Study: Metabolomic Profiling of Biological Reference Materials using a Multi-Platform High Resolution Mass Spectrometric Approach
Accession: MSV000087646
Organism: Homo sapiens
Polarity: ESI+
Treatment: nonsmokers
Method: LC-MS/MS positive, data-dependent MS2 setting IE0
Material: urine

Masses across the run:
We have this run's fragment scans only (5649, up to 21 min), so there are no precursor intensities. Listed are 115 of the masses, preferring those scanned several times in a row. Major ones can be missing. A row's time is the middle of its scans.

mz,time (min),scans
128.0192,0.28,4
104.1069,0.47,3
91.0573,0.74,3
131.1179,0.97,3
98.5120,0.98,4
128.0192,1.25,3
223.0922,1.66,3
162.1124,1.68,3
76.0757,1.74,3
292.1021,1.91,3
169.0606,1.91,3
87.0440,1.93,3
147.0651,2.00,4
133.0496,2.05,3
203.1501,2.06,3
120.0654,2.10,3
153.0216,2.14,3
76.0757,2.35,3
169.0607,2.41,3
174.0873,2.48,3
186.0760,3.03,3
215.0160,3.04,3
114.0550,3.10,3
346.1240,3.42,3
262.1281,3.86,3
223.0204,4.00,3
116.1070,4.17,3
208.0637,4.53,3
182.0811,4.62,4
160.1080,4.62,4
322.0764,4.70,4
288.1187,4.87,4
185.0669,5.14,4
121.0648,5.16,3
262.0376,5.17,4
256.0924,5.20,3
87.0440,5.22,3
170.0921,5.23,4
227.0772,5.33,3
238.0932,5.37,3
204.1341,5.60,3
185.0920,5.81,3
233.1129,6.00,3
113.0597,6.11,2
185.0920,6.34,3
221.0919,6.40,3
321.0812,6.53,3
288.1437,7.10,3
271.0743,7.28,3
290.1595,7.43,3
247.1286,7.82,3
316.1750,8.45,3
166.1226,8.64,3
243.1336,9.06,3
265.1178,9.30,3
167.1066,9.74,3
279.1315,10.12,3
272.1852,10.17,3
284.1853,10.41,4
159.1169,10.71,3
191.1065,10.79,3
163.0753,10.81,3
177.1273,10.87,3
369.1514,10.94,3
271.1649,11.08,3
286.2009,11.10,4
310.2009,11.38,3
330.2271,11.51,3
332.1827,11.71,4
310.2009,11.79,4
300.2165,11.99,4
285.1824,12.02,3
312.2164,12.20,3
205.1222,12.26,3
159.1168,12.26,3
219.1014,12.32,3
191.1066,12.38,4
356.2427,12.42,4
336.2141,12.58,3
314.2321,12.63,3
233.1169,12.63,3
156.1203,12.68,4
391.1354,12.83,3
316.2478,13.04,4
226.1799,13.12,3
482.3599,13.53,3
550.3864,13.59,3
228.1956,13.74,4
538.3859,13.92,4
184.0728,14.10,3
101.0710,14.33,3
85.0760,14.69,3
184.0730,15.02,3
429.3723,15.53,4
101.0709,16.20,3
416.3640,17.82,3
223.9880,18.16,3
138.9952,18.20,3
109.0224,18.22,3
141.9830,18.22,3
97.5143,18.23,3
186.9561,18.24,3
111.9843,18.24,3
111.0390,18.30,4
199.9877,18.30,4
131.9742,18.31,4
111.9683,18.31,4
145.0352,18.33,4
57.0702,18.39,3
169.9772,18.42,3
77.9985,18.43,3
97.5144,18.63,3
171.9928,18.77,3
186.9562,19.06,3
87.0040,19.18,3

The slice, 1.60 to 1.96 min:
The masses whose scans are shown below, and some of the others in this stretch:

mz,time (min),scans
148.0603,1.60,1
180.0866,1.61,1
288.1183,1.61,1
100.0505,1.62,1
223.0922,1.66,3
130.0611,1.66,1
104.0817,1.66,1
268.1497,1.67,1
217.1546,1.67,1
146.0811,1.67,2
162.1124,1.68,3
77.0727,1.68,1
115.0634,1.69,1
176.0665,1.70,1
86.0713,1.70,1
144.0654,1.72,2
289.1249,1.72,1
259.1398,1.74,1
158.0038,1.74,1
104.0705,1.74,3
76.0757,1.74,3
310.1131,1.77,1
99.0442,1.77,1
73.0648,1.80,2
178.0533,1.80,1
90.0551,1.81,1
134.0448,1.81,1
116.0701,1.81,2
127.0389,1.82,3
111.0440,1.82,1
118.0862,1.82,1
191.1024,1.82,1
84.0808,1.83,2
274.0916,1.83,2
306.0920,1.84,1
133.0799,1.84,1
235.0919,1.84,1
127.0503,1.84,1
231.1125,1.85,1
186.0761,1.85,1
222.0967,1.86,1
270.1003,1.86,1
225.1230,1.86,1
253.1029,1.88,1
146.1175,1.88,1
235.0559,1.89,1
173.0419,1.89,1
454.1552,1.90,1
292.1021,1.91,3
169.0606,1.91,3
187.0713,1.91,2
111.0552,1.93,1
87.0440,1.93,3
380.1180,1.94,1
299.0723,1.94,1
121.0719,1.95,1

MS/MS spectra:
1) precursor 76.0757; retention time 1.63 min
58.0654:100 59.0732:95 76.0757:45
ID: Likely Trimethylamine N-oxide, C[N+](C)(C)[O-] (C3H9NO, [M+H]+). Likely class: Organonitrogen compounds.
Chance of each structure for C3H9NO [M+H]+: Trimethylamine N-oxide, C[N+](C)(C)[O-], p=0.90 | something else, p=0.10

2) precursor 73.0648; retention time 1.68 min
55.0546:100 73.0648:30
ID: Ion C4H9O+, likely [M+H]+ of C4H8O; structure open. Likely class: Organooxygen compounds.
Chance of each structure for C4H8O [M+H]+: Butanone, CCC(C)=O, p=0.29 | 2-methylpropanal, CC(C)C=O, p=0.11 | something else, p=0.60

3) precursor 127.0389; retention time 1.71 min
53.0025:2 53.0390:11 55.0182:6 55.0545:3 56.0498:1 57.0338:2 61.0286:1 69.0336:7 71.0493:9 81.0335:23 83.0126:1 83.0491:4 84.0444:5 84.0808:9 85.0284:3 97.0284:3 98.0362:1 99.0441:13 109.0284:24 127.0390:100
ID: Neutral losses: H2O to 109.0284, CO to 99.0441, CH2O2 to 81.0335, C2H2O3 to 53.0390. Fragments with one fitting formula: 109.0284 C6H5O2+, 99.0441 C5H7O2+, 81.0335 C5H5O+, 71.0493 C4H7O+, 53.0390 C4H5+.

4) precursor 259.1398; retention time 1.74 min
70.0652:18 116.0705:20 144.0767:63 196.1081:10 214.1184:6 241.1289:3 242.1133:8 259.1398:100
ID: Fragment formulas: 196.1081 C9H14N3O2+, 144.0767 C5H10N3O2+, 116.0705 C5H10NO2+, 70.0652 C4H8N+. [M+H]+ of C10H18N4O4; best candidate, uncertain: NC(CCCN=C1NC(=O)C(CCO)N1)C(=O)O. Likely class: Carboxylic acids and derivatives.
Chance of each structure for C10H18N4O4 [M+H]+: NC(CCCN=C1NC(=O)C(CCO)N1)C(=O)O, p=0.52 | CC1(CO)NC(=NCCCC(N)C(=O)O)NC1=O, p=0.11 | something else, p=0.37

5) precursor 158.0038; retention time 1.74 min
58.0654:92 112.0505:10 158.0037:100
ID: No annotation.

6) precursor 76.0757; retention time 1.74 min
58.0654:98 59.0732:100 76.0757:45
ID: Likely Trimethylamine N-oxide, C[N+](C)(C)[O-] (C3H9NO, [M+H]+). Likely class: Organonitrogen compounds.
Chance of each structure for C3H9NO [M+H]+: Trimethylamine N-oxide, C[N+](C)(C)[O-], p=0.90 | something else, p=0.10

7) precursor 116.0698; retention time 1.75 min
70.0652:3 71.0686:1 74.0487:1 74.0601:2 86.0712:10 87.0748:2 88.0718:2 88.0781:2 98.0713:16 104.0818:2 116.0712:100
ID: Neutral losses: C2H2O to 74.0601, CH2O2 to 70.0652. Fragments with one fitting formula: 86.0712 C3H8N3+, 74.0601 C3H8NO+, 70.0652 C4H8N+. Commonly read as 70.0652 (proline immonium), though other structures fit.

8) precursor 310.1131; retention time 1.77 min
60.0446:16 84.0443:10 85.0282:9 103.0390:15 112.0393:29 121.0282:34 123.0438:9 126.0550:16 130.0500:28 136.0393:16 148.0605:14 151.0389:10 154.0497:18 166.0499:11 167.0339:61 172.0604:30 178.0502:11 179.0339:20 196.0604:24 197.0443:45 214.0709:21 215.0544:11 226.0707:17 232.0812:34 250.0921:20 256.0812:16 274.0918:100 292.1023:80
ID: The precursor loses H2O (water) to 292.1023, H4O2 (two waters) to 274.0918. Neutral formula C11H19NO9 ([M+H]+); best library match N-acetylneuraminate, SMILES CC(=O)NC1C(O)CC(O)(C(=O)O)OC1C(O)C(O)CO. Could also be Aceneuramic acid (CC(=O)NC(C(O)CC(=O)C(=O)O)C(O)C(O)C(O)CO).

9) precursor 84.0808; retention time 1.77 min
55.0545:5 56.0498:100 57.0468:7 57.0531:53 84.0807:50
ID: Assigned ions: 56.0498 C3H6N+, 55.0545 C4H7+. Ion formula probably C5H10N+.

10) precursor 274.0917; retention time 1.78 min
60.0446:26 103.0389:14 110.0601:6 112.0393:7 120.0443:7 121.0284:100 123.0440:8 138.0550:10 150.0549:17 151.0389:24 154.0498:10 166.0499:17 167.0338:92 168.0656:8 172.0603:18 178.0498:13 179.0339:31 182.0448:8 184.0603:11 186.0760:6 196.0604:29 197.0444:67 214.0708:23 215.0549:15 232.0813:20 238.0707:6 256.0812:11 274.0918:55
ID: Comes out with scan 8, and together they fit one molecule, C11H19NO9, as [M+H]+ there and [M+H-2H2O]+ here. So this ion is probably C11H16NO7+.

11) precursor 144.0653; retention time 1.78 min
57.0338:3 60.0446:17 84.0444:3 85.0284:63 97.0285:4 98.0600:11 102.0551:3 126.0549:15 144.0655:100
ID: Assigned ions: 126.0549 C6H8NO2+, 98.0600 C5H8NO+, 85.0284 C4H5O2+, 60.0446 C2H6NO+. Ion formula C6H10NO3+; adduct and structure open. Possibly formed in the source.

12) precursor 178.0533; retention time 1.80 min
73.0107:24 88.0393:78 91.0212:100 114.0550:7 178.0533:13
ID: Ion C6H12NO3S+, likely [M+H]+ of C6H11NO3S; structure open.
Chance of each structure for C6H11NO3S [M+H]+: S-(1-Propenyl)-cysteine sulfoxide, CC=C[S+]([O-])CC(N)C(=O)O, p=0.47 | 5-methyl-1-oxo-1,4-thiazinane-2-carboxylic acid, CC1C[S+]([O-])C(C(=O)O)CN1, p=0.11 | 5-methyl-1-oxido-1,4-thiazinan-1-ium-3-carboxylic acid, CC1C[S+]([O-])CC(C(=O)O)N1, p=0.06 | something else, p=0.36

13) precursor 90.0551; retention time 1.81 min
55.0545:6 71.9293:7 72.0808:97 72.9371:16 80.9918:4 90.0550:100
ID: Ion formula C3H8NO2+; adduct and structure open.

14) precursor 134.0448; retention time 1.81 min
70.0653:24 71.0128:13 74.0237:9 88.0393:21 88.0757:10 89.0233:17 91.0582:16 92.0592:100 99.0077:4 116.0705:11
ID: Assigned product ions: 89.0233 C3H5O3+, 88.0393 C3H6NO2+, 71.0128 C3H3O2+. Ion formula C4H8NO4+; adduct and structure open.

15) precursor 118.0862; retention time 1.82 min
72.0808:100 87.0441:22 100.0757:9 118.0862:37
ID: Fragments: 100.0757 C5H10NO+, 87.0441 C4H7O2+, 72.0808 C4H10N+. Ion formula C5H12NO2+; adduct and structure open.

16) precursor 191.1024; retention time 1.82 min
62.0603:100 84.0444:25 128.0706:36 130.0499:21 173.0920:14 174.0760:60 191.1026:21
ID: Fragment formulas: 174.0760 C7H12NO4+, 62.0603 C2H8NO+. [M+H]+ of C7H14N2O4; best candidate, uncertain: n5-(2-hydroxyethyl)-l-glutamine, NC(CCC(=O)NCCO)C(=O)O. Likely class: Carboxylic acids and derivatives.
Chance of each structure for C7H14N2O4 [M+H]+: n5-(2-hydroxyethyl)-l-glutamine, NC(CCC(=O)NCCO)C(=O)O, p=0.65 | 2-amino-5-(2-aminoethoxy)-5-oxopentanoic acid, NCCOC(=O)CCC(N)C(=O)O, p=0.12 | something else, p=0.23

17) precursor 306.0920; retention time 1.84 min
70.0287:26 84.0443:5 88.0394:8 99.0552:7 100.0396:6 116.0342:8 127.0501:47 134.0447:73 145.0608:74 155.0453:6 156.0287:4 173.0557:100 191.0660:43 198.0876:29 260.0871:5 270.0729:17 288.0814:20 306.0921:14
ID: Peaks explained: 198.0876 C8H12N3O3+, 191.0660 C6H11N2O5+, 173.0557 C6H9N2O4+, 145.0608 C5H9N2O3+, 134.0447 C4H8NO4+, 127.0501 C5H7N2O2+. Ion formula probably C10H16N3O8+.

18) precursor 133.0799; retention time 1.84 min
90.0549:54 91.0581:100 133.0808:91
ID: Ion formula C4H10N3O2+; adduct and structure open. The selected precursor is its M+1 isotope peak.

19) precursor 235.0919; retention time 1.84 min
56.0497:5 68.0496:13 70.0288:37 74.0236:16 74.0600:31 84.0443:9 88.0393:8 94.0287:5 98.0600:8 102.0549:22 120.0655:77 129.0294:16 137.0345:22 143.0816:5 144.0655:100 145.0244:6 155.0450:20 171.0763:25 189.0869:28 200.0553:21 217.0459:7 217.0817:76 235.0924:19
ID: Assigned product ions: 144.0655 C6H10NO3+, 120.0655 C4H10NO3+. Tentatively beta-aspartyl-threonine, CC(O)C(NC(=O)CC(N)C(=O)O)C(=O)O or a related isomer (C8H14N2O6, [M+H]+).
Chance of each structure for C8H14N2O6 [M+H]+: beta-aspartyl-threonine, CC(O)C(NC(=O)CC(N)C(=O)O)C(=O)O, p=0.38 | aspartylthreonine, CC(O)C(NC(=O)C(N)CC(=O)O)C(=O)O, p=0.09 | something else, p=0.53

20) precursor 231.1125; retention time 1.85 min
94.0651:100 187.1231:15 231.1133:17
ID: Fragment formulas: 187.1231 C12H15N2+, 94.0651 C6H8N+. Ion formula C13H15N2O2+; adduct and structure open.

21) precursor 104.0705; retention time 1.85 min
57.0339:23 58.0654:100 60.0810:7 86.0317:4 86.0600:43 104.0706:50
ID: Assigned product ions: 86.0600 C4H8NO+, 60.0810 C3H10N+, 58.0654 C3H8N+, 57.0339 C3H5O+. [M+H]+ of C4H9NO2; best candidate, uncertain: 3-aminoisobutanoic acid, CC(CN)C(=O)O.
Chance of each structure for C4H9NO2 [M+H]+: 3-aminoisobutanoic acid, CC(CN)C(=O)O, p=0.70 | something else, p=0.30

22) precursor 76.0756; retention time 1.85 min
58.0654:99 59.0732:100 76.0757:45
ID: Likely Trimethylamine N-oxide, C[N+](C)(C)[O-] (C3H9NO, [M+H]+). Likely class: Organonitrogen compounds.
Chance of each structure for C3H9NO [M+H]+: Trimethylamine N-oxide, C[N+](C)(C)[O-], p=0.90 | something else, p=0.10

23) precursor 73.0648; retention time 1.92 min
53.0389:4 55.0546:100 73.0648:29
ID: Ion C4H9O+, likely [M+H]+ of C4H8O; structure open.
Chance of each structure for C4H8O [M+H]+: Butanone, CCC(C)=O, p=0.29 | 2-methylpropanal, CC(C)C=O, p=0.11 | something else, p=0.60

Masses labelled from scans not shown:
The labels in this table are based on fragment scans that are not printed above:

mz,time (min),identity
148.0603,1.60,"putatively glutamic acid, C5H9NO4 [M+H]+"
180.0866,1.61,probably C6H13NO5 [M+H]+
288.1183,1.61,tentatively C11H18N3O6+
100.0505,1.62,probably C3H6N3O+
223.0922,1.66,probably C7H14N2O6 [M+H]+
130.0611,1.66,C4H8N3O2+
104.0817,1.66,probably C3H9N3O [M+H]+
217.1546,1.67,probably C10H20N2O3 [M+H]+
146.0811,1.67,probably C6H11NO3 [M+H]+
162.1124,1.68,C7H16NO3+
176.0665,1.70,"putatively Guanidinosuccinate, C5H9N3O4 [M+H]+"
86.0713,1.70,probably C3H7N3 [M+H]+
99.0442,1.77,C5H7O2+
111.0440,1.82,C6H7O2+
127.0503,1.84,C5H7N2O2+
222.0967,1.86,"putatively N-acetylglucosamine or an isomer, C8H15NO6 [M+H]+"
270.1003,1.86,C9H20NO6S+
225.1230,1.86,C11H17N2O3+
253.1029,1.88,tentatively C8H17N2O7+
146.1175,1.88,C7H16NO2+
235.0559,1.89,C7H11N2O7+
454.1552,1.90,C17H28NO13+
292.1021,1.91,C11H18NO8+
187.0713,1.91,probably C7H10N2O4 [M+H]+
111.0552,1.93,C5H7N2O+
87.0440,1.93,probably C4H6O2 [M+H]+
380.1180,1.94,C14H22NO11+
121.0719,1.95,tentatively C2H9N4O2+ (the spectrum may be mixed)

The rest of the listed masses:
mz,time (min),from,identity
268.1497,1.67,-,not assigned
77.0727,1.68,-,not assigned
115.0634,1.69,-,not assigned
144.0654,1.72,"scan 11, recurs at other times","C6H10NO3+ (perhaps background, or a peak's tail)"
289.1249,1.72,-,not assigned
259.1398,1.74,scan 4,"tentatively NC(CCCN=C1NC(=O)C(CCO)N1)C(=O)O, C10H18N4O4 [M+H]+"
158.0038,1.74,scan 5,not assigned
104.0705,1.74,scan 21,"tentatively 3-aminoisobutanoic acid, C4H9NO2 [M+H]+"
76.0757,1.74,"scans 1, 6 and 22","likely Trimethylamine N-oxide, C3H9NO [M+H]+"
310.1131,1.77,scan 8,"putatively N-acetylneuraminate or an isomer, C11H19NO9 [M+H]+"
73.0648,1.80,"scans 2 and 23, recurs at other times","probably C4H8O [M+H]+ (perhaps background, or a peak's tail)"
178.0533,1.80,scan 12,probably C6H11NO3S [M+H]+
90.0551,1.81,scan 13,probably C3H8NO2+
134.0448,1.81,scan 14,probably C4H8NO4+
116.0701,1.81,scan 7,not assigned
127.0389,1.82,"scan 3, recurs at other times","not assigned (perhaps background, or a peak's tail)"
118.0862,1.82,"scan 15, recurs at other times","C5H12NO2+ (perhaps background, or a peak's tail)"
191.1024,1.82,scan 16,"tentatively n5-(2-hydroxyethyl)-l-glutamine, C7H14N2O4 [M+H]+"
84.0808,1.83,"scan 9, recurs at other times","tentatively C5H10N+ (perhaps background, or a peak's tail)"
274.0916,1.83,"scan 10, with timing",probably [M+H-2H2O]+ of the molecule that gives 310.1131 (putatively N-acetylneuraminate or an isomer)
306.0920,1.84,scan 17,tentatively C10H16N3O8+
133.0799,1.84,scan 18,perhaps an isotope peak of C4H10N3O2+
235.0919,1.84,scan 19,"tentatively beta-aspartyl-threonine or an isomer, C8H14N2O6 [M+H]+"
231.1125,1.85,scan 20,C13H15N2O2+
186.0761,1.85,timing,probably [M+H-2H2O]+ of the molecule that gives 222.0967 (putatively N-acetylglucosamine or an isomer)
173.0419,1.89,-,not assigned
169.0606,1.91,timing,probably [M+H-H2O]+ of the molecule that gives 187.0713 (C7H10N2O4)
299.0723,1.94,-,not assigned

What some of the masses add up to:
- At 1.77 min, 2 masses probably come from one molecule, putatively N-acetylneuraminate or an isomer (C11H19NO9): 310.1131 [M+H]+ and 274.0916 [M+H-2H2O]+.
- At 1.86 min, 2 masses probably come from one molecule, putatively N-acetylglucosamine or an isomer (C8H15NO6): 222.0967 [M+H]+ and 186.0761 [M+H-2H2O]+.
- At 1.91 min, 2 masses probably come from one molecule, C7H10N2O4: 187.0713 [M+H]+ and 169.0606 [M+H-H2O]+.